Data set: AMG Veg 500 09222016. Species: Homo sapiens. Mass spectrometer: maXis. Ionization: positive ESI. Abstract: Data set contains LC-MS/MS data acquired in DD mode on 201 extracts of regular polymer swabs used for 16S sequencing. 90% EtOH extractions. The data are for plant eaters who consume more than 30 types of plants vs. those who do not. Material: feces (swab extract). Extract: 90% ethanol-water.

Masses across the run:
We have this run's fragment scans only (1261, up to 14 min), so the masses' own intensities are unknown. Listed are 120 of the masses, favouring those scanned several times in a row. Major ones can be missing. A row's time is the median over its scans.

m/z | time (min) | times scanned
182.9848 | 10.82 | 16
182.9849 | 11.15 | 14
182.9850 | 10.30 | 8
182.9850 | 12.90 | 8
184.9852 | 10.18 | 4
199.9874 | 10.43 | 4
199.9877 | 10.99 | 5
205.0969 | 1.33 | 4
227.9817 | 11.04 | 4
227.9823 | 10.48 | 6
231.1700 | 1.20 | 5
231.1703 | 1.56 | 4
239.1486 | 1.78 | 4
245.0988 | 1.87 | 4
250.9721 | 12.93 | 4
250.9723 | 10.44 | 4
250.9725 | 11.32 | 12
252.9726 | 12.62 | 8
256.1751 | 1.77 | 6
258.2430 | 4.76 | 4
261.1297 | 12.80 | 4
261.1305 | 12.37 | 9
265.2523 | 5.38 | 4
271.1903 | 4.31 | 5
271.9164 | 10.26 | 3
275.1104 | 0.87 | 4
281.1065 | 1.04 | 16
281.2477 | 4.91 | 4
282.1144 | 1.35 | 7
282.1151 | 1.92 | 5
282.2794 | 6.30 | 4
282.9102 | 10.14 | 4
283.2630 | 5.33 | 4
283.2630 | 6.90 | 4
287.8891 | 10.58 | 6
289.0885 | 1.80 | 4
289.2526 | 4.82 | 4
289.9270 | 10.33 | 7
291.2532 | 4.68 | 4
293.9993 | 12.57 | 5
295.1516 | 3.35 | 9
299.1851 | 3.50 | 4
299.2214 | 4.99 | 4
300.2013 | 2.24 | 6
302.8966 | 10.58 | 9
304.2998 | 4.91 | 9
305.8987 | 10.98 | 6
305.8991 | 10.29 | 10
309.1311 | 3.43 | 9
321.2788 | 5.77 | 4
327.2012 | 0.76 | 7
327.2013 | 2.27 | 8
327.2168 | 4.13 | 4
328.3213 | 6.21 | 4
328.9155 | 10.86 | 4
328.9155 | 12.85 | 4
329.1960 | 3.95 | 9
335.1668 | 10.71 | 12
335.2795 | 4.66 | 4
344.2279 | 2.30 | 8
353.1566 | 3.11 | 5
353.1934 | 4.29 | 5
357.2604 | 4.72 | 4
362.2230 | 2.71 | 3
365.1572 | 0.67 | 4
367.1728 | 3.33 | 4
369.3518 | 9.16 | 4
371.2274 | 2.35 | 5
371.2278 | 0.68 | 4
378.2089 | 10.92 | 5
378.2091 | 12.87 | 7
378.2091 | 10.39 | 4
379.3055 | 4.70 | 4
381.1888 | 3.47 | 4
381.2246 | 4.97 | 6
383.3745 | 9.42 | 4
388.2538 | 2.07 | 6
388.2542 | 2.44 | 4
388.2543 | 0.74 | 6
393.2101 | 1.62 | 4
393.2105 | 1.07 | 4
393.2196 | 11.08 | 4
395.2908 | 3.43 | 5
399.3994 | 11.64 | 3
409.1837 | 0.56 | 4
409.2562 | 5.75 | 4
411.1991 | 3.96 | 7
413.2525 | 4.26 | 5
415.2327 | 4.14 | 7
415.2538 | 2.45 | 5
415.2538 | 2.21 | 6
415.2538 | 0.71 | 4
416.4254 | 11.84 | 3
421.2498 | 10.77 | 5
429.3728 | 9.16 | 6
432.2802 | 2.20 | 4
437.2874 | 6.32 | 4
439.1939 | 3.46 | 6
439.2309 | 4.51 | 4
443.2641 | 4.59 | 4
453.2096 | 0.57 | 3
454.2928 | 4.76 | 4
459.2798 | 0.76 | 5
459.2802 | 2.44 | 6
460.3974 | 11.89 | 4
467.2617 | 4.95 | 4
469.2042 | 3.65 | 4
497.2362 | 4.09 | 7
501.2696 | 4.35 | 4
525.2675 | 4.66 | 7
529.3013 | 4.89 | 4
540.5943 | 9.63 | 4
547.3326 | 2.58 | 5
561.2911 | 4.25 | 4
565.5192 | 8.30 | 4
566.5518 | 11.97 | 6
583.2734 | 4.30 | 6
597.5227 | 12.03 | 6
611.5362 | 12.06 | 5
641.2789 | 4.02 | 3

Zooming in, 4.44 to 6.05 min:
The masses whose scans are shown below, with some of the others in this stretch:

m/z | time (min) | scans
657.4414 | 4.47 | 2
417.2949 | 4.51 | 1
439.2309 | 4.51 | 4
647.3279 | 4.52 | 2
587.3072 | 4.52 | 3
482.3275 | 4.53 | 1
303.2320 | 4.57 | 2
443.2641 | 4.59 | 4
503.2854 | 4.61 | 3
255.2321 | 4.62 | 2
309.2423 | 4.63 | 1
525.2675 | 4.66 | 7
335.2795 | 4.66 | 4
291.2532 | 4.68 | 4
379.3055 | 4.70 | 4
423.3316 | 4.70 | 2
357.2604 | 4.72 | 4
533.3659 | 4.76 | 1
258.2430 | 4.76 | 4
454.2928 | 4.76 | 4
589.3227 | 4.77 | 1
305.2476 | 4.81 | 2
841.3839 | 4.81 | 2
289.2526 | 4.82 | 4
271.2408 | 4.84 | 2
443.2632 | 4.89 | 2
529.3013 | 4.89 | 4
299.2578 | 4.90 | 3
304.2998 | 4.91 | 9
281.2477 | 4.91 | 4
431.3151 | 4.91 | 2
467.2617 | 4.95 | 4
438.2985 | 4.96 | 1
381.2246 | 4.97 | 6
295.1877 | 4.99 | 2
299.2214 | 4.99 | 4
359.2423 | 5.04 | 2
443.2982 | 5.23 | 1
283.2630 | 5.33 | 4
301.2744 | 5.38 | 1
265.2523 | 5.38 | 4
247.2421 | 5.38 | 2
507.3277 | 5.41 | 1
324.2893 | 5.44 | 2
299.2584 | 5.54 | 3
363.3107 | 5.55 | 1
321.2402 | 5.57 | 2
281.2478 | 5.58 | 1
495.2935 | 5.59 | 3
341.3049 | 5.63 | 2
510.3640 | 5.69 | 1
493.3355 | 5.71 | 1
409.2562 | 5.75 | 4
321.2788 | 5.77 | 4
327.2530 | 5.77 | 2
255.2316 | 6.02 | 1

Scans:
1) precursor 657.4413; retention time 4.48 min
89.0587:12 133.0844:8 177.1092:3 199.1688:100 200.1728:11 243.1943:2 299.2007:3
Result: Tentatively CCCCCCCCCC(=O)OCCOCCOCCOCCOCCOCCOCCOCCOCCOCCOCCO or a related isomer (C32H64O13, [M+H]+). Confidence 0.52.
Annotated peaks: 89.0587 C4H9O2+; 133.0844 C6H13O3+; 199.1688 C12H23O2+
Candidates for C32H64O13 [M+H]+, with the chance of each: CCCCCCCCCC(=O)OCCOCCOCCOCCOCCOCCOCCOCCOCCOCCOCCO, p=0.43; something else, p=0.57

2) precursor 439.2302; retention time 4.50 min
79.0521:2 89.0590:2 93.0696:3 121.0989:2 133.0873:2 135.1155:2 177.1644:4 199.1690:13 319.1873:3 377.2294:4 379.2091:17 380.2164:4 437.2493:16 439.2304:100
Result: C21H36NaO8+; most likely C21H36O8 as [M+Na]+. No structure assigned. Confidence 0.96. Likely class: Carboxylic acids and derivatives.
Annotated peaks: 89.0590 C4H9O2+; 93.0696 C7H9+; 135.1155 C10H15+; 199.1690 C12H23O2+; 319.1873 C17H28NaO4+; 377.2294 C20H34NaO5+ (CH2O3 lost); 379.2091 C21H31O6+; 439.2304 C21H36NaO8+ (precursor)

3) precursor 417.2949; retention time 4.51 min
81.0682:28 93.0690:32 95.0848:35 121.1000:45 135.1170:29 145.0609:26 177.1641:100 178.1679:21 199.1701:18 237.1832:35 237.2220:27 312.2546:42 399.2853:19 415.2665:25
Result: Ion formula probably C21H41N2O6+. A better scan would help confirm this.

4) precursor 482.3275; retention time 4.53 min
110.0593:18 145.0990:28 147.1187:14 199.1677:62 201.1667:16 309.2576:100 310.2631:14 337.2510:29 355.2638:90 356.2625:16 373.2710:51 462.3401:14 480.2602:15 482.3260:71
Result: By mass alone: 110.0593 C6H8NO+.

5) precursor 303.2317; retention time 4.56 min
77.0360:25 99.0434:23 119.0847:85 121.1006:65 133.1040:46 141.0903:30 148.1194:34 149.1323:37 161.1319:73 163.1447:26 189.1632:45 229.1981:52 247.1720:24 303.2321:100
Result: The ion is C20H31O2+.

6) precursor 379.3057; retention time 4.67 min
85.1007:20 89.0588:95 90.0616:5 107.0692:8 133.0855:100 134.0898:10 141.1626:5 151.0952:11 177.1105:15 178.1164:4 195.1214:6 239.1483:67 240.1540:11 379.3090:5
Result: C20H43O6+; most likely C20H42O6 as [M+H]+. No structure assigned. Confidence 0.98. Likely class: Organooxygen compounds.
Annotated peaks: 85.1007 C6H13+; 89.0588 C4H9O2+; 107.0692 C4H11O3+; 133.0855 C6H13O3+; 141.1626 C10H21+; 151.0952 C6H15O4+; 177.1105 C8H17O4+; 195.1214 C8H19O5+; 239.1483 C10H23O6+
Candidates for C20H42O6 [M+H]+, with the chance of each: 2-[2-[2-[2-(2-decoxyethoxy)ethoxy]ethoxy]ethoxy]ethanol, CCCCCCCCCCOCCOCCOCCOCCOCCO, p=0.43; CCCCCCCCC(C)OCCOCCOCCOCCOCCO, p=0.17; CCCCCCC(C)CCOCCOCCOCCOCCOCCO, p=0.04; something else, p=0.36

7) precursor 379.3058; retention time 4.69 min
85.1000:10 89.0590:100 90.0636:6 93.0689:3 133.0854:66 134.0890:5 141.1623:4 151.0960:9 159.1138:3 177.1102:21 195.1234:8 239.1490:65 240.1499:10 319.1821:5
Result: C20H43O6+; most likely C20H42O6 as [M+H]+. No structure assigned. Confidence 0.97. Likely class: Organooxygen compounds.
Annotated peaks: 85.1000 C6H13+; 89.0590 C4H9O2+; 133.0854 C6H13O3+; 141.1623 C10H21+; 151.0960 C6H15O4+
Candidates for C20H42O6 [M+H]+, with the chance of each: 2-[2-[2-[2-(2-decoxyethoxy)ethoxy]ethoxy]ethoxy]ethanol, CCCCCCCCCCOCCOCCOCCOCCOCCO, p=0.43; CCCCCCCCC(C)OCCOCCOCCOCCOCCO, p=0.17; CCCCCCC(C)CCOCCOCCOCCOCCOCCO, p=0.04; something else, p=0.36

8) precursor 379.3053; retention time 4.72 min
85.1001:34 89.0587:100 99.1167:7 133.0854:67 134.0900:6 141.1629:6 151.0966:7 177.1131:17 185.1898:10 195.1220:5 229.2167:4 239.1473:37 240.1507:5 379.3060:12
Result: C20H43O6+; most likely C20H42O6 as [M+H]+. No structure assigned. Confidence 0.96. Likely class: Organooxygen compounds.
Annotated peaks: 85.1001 C6H13+; 89.0587 C4H9O2+; 99.1167 C7H15+; 133.0854 C6H13O3+; 141.1629 C10H21+; 151.0966 C6H15O4+; 185.1898 C12H25O+; 195.1220 C8H19O5+; 239.1473 C10H23O6+; 379.3060 C20H43O6+ (precursor)
Candidates for C20H42O6 [M+H]+, with the chance of each: 2-[2-[2-[2-(2-decoxyethoxy)ethoxy]ethoxy]ethoxy]ethanol, CCCCCCCCCCOCCOCCOCCOCCOCCO, p=0.43; CCCCCCCCC(C)OCCOCCOCCOCCOCCO, p=0.17; CCCCCCC(C)CCOCCOCCOCCOCCOCCO, p=0.04; something else, p=0.36

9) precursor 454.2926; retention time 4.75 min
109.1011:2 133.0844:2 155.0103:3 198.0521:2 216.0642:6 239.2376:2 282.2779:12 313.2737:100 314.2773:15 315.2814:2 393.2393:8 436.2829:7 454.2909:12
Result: lysophosphatidylethanolamine; LPE 16:0; C21H44NO7P; [M+H]+. The spectrum gives chain length, not branching or attachment site.
Annotated peaks: 282.2779 C18H36NO+; 393.2393 C19H38O6P+ (C2H7NO lost); 454.2909 C21H45NO7P+ (precursor)

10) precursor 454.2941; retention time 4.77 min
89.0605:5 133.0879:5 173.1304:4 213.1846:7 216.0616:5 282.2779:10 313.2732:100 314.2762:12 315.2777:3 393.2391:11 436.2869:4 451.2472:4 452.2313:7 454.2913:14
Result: Fragments are those of a lysophosphatidylethanolamine. Mass fits LPE 16:0, C21H44NO7P, as [M+H]+.
Annotated peaks: 213.1846 C13H25O2+; 216.0616 C5H15NO6P+; 282.2779 C18H36NO+; 313.2732 C19H37O3+; 393.2391 C19H38O6P+ (C2H7NO lost); 454.2913 C21H45NO7P+ (precursor)

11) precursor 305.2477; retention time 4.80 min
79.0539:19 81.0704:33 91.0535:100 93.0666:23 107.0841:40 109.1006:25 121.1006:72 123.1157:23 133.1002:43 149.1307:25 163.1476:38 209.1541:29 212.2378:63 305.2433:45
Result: The ion is C20H33O2+. Confidence 1.00.
Annotated peaks: 79.0539 C6H7+; 81.0704 C6H9+; 91.0535 C7H7+; 107.0841 C8H11+; 109.1006 C8H13+; 121.1006 C9H13+; 123.1157 C9H15+; 133.1002 C10H13+; 163.1476 C12H19+; 305.2433 C20H33O2+ (precursor)

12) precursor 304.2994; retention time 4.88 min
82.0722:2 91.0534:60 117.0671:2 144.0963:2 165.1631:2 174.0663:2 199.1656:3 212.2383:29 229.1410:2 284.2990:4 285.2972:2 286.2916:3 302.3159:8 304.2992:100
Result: The ion is C21H38N+. Confidence 1.00. Likely class: Benzene and substituted derivatives.
Annotated peaks: 91.0534 C7H7+; 304.2992 C21H38N+ (precursor)

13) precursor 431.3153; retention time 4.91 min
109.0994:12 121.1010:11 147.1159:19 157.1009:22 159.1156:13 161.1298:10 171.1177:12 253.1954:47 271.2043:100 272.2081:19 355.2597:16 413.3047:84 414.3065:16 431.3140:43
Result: C27H43O4+; most likely C27H42O4 as [M+H]+. No structure assigned. Confidence 0.95. Likely class: Steroids and steroid derivatives.
Annotated peaks: 121.1010 C9H13+; 147.1159 C11H15+; 157.1009 C12H13+; 159.1156 C12H15+; 271.2043 C19H27O+; 413.3047 C27H41O3+ (H2O lost); 431.3140 C27H43O4+ (precursor)

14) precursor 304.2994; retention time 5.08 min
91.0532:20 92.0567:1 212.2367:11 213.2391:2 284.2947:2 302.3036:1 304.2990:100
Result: Benzododecinium, CCCCCCCCCCCC[N+](C)(C)Cc1ccccc1 or a close isomer (C21H38N, [M]+). Confidence 0.94. Likely class: Benzene and substituted derivatives.
Annotated peaks: 91.0532 C7H7+; 212.2367 C14H30N+ (C7H8 lost); 304.2990 C21H38N+ (precursor)

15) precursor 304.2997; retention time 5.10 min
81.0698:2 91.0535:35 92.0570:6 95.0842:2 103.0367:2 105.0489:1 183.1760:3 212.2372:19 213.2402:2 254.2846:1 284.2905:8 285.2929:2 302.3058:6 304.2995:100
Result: Benzododecinium, CCCCCCCCCCCC[N+](C)(C)Cc1ccccc1 or a close isomer (C21H38N, [M]+). Confidence 0.95. Likely class: Benzene and substituted derivatives.
Annotated peaks: 81.0698 C6H9+; 91.0535 C7H7+; 95.0842 C7H11+; 212.2372 C14H30N+ (C7H8 lost); 304.2995 C21H38N+ (precursor)

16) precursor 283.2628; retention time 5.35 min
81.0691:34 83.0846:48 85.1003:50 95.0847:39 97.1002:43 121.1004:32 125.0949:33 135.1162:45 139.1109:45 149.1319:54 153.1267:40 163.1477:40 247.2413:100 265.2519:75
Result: The ion is C18H35O2+. Confidence 1.00.
Annotated peaks: 81.0691 C6H9+; 83.0846 C6H11+; 85.1003 C6H13+; 95.0847 C7H11+; 97.1002 C7H13+; 121.1004 C9H13+; 125.0949 C8H13O+; 135.1162 C10H15+; 139.1109 C9H15O+; 149.1319 C11H17+; 153.1267 C10H17O+; 247.2413 C18H31+ (2 H2O lost); 265.2519 C18H33O+ (H2O lost)

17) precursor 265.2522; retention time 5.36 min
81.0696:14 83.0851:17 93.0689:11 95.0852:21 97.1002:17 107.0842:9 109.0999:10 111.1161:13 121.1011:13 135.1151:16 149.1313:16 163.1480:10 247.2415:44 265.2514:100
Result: The ion is C18H33O+. Confidence 1.00. Likely class: Fatty Acyls.
Annotated peaks: 81.0696 C6H9+; 83.0851 C6H11+; 93.0689 C7H9+; 95.0852 C7H11+; 97.1002 C7H13+; 107.0842 C8H11+; 109.0999 C8H13+; 111.1161 C8H15+; 121.1011 C9H13+; 149.1313 C11H17+; 163.1480 C12H19+; 247.2415 C18H31+ (H2O lost); 265.2514 C18H33O+ (precursor)

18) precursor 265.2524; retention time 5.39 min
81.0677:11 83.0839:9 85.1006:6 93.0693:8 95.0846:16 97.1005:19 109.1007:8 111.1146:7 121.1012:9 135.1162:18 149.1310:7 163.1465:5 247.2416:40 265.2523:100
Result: The ion is C18H33O+. Confidence 1.00. Likely class: Fatty Acyls.
Annotated peaks: 85.1006 C6H13+; 93.0693 C7H9+; 95.0846 C7H11+; 97.1005 C7H13+; 109.1007 C8H13+; 121.1012 C9H13+; 135.1162 C10H15+; 149.1310 C11H17+; 163.1465 C12H19+; 247.2416 C18H31+ (H2O lost); 265.2523 C18H33O+ (precursor)

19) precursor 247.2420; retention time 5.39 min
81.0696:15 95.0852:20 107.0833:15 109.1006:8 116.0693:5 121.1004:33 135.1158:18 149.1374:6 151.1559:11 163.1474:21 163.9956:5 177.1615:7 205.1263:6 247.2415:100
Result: The ion is C18H31+. Another ion of the same compound would help confirm this. Confidence 0.98.
Annotated peaks: 81.0696 C6H9+; 95.0852 C7H11+; 109.1006 C8H13+; 121.1004 C9H13+; 135.1158 C10H15+; 163.1474 C12H19+ (C6H12 lost); 247.2415 C18H31+ (precursor)

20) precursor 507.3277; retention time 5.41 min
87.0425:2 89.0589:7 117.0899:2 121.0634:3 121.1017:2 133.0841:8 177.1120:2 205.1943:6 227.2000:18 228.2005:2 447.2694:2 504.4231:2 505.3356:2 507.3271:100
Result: C27H48NaO7+; most likely C27H48O7 as [M+Na]+. No structure assigned. Confidence 0.84. Likely class: Benzene and substituted derivatives. A better scan would help confirm this.
Annotated peaks: 117.0899 C6H13O2+; 121.0634 C8H9O+; 205.1943 C15H25+; 227.2000 C14H27O2+; 447.2694 C24H40NaO6+ (C3H8O lost); 507.3271 C27H48NaO7+ (precursor)
Candidates for C27H48O7 [M+Na]+, with the chance of each: CCCCCCC(C)(C)c1ccc(OCCOCCOCCOCCOCCOCCO)cc1, p=0.39; CCC(C)CCC(CC)c1ccc(OCCOCCOCCOCCOCCOCCO)cc1, p=0.03; CCC(C)(C)CC(C)(C)c1ccc(OCCOCCOCCOCCOCCOCCO)cc1 (in silico), p=0.03; something else, p=0.55

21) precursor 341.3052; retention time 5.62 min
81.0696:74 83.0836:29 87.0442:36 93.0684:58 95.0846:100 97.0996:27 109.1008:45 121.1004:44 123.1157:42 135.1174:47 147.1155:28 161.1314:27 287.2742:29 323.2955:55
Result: C21H41O3+; most likely C21H40O3 as [M+H]+. No structure assigned. Confidence 0.96.
Annotated peaks: 81.0696 C6H9+; 87.0442 C4H7O2+; 95.0846 C7H11+; 109.1008 C8H13+; 121.1004 C9H13+; 123.1157 C9H15+; 147.1155 C11H15+; 161.1314 C12H17+
Candidates for C21H40O3 [M+H]+, with the chance of each: henicosa-12,15-diene-1,2,4-triol, CCCCCC=CCC=CCCCCCCCC(O)CC(O)CO, p=0.27; henicosa-12,15-diene-1,2,3-triol, CCCCCC=CCC=CCCCCCCCCC(O)C(O)CO, p=0.05; something else, p=0.68

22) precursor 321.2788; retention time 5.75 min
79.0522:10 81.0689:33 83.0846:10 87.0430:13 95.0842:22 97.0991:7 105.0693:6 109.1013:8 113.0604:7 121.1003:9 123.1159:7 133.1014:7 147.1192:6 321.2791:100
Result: The ion is C21H37O2+. Confidence 1.00.
Annotated peaks: 81.0689 C6H9+; 83.0846 C6H11+; 87.0430 C4H7O2+; 95.0842 C7H11+; 105.0693 C8H9+; 109.1013 C8H13+; 121.1003 C9H13+; 123.1159 C9H15+; 133.1014 C10H13+; 321.2791 C21H37O2+ (precursor)

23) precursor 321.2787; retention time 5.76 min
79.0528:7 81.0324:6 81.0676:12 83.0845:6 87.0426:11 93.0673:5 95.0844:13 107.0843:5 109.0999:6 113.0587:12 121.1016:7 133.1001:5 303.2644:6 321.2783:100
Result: [M+H]+ of C21H36O2; best candidate, uncertain: pregnanediol, CC(O)C1CCC2C3CCC4CC(O)CCC4(C)C3CCC12C. A better scan would help confirm this. Confidence 0.54.
Annotated peaks: 81.0324 C5H5O+; 83.0845 C6H11+; 95.0844 C7H11+; 107.0843 C8H11+; 109.0999 C8H13+; 113.0587 C6H9O2+; 121.1016 C9H13+; 133.1001 C10H13+; 321.2783 C21H37O2+ (precursor)
Candidates for C21H36O2 [M+H]+, with the chance of each: pregnanediol, CC(O)C1CCC2C3CCC4CC(O)CCC4(C)C3CCC12C, p=0.54; CC(O)C1CCC2C3CCC4CC(C)(O)CCC4C3CCC12C, p=0.07; COC1CC2(C)C(C)CCC2C2CCC3CC(O)CCC3(C)C12, p=0.04; COC1CCC2(C)C(CCC3C4CC(C)(O)CC4(C)CCC32)C1, p=0.03; something else, p=0.32

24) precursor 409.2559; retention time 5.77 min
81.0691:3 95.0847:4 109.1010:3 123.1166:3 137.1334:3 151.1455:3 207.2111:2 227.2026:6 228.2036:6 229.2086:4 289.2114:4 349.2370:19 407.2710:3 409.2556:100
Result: Ion formula probably C21H38NaO6+. Confidence 0.68.
Annotated peaks: 81.0691 C6H9+; 95.0847 C7H11+; 109.1010 C8H13+; 123.1166 C9H15+; 289.2114 C17H30NaO2+; 349.2370 C21H33O4+; 409.2556 C21H38NaO6+ (precursor)

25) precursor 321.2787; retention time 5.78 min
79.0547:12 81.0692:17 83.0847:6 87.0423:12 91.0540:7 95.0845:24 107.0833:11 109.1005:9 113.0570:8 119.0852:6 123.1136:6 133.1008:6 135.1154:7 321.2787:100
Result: The ion is C21H37O2+. Confidence 1.00.
Annotated peaks: 79.0547 C6H7+; 81.0692 C6H9+; 83.0847 C6H11+; 91.0540 C7H7+; 95.0845 C7H11+; 109.1005 C8H13+; 119.0852 C9H11+; 133.1008 C10H13+; 135.1154 C10H15+; 321.2787 C21H37O2+ (precursor)

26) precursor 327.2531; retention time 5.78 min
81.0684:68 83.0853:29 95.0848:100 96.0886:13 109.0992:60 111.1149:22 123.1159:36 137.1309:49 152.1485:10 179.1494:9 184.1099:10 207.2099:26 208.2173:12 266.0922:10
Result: The ion is C19H35O4+. Confidence 0.91.
Annotated peaks: 83.0853 C6H11+; 95.0848 C7H11+; 123.1159 C9H15+; 137.1309 C10H17+; 207.2099 C15H27+

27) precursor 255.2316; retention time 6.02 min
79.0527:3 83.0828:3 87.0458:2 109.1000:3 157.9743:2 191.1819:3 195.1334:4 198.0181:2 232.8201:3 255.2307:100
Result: Ion formula probably C16H31O2+.

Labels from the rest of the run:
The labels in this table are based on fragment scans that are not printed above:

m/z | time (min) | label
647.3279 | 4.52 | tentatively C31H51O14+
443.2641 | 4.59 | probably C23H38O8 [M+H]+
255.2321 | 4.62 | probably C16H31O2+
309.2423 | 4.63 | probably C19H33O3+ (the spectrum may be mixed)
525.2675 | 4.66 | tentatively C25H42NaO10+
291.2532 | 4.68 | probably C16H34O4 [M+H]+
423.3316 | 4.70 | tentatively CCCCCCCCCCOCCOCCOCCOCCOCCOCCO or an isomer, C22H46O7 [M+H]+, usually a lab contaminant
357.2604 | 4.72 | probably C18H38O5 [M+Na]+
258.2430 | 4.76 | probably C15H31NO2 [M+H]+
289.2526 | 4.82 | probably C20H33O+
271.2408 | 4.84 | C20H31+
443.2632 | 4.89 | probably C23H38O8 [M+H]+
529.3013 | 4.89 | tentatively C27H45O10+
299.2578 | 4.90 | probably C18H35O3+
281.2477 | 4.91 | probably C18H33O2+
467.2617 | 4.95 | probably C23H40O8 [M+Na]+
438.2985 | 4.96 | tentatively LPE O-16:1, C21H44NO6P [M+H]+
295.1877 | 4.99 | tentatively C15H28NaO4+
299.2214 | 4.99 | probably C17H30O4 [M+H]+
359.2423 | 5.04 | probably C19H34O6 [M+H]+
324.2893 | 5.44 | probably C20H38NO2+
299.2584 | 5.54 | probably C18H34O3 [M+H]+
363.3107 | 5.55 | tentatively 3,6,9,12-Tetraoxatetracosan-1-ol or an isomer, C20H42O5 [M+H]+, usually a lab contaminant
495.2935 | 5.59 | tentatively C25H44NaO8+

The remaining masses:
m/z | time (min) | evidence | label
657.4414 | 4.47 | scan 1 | tentatively CCCCCCCCCC(=O)OCCOCCOCCOCCOCCOCCOCCOCCOCCOCCOCCO or an isomer, C32H64O13 [M+H]+, usually a lab contaminant
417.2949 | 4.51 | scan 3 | tentatively C21H41N2O6+
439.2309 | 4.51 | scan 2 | probably C21H36O8 [M+Na]+
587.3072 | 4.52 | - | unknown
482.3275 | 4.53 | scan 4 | unknown
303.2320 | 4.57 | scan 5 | probably C20H31O2+
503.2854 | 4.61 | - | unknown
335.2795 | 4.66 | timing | probably [M+H]+ of the molecule that gives 357.2604 (C18H38O5)
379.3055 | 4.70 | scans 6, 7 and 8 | probably C20H42O6 [M+H]+
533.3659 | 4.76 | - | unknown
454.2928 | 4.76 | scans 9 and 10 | LPE 16:0, C21H44NO7P [M+H]+
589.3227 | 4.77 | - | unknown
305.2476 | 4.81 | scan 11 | C20H33O2+
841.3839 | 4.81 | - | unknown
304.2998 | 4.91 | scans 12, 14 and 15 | Benzododecinium or an isomer, C21H38N [M]+, usually a lab contaminant
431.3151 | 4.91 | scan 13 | probably C27H42O4 [M+H]+
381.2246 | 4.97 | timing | probably [M+Na]+ of the molecule that gives 359.2423 (C19H34O6)
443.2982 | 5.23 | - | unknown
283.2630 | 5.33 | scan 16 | C18H35O2+
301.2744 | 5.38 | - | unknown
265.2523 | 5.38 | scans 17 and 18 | C18H33O+
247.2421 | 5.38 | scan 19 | probably C18H31+
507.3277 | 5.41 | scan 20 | probably C27H48O7 [M+Na]+
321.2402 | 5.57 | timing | probably [M+Na]+ of the molecule that gives 299.2584 (C18H34O3)
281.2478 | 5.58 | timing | probably [M+H-H2O]+ of the molecule that gives 299.2584 (C18H34O3)
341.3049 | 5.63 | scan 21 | probably C21H40O3 [M+H]+
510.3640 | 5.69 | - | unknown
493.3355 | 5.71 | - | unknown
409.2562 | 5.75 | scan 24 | tentatively C21H38NaO6+
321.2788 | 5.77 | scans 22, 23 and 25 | tentatively pregnanediol, C21H36O2 [M+H]+
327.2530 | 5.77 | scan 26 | C19H35O4+
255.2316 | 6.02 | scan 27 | tentatively C16H31O2+

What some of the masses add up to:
- At 4.72 min, 2 masses probably come from one molecule, C18H38O5: 357.2604 [M+Na]+ and 335.2795 [M+H]+.
- At 5.04 min, 2 masses probably come from one molecule, C19H34O6: 359.2423 [M+H]+ and 381.2246 [M+Na]+.
- At 5.54 min, 3 masses probably come from one molecule, C18H34O3: 299.2584 [M+H]+, 321.2402 [M+Na]+ and 281.2478 [M+H-H2O]+.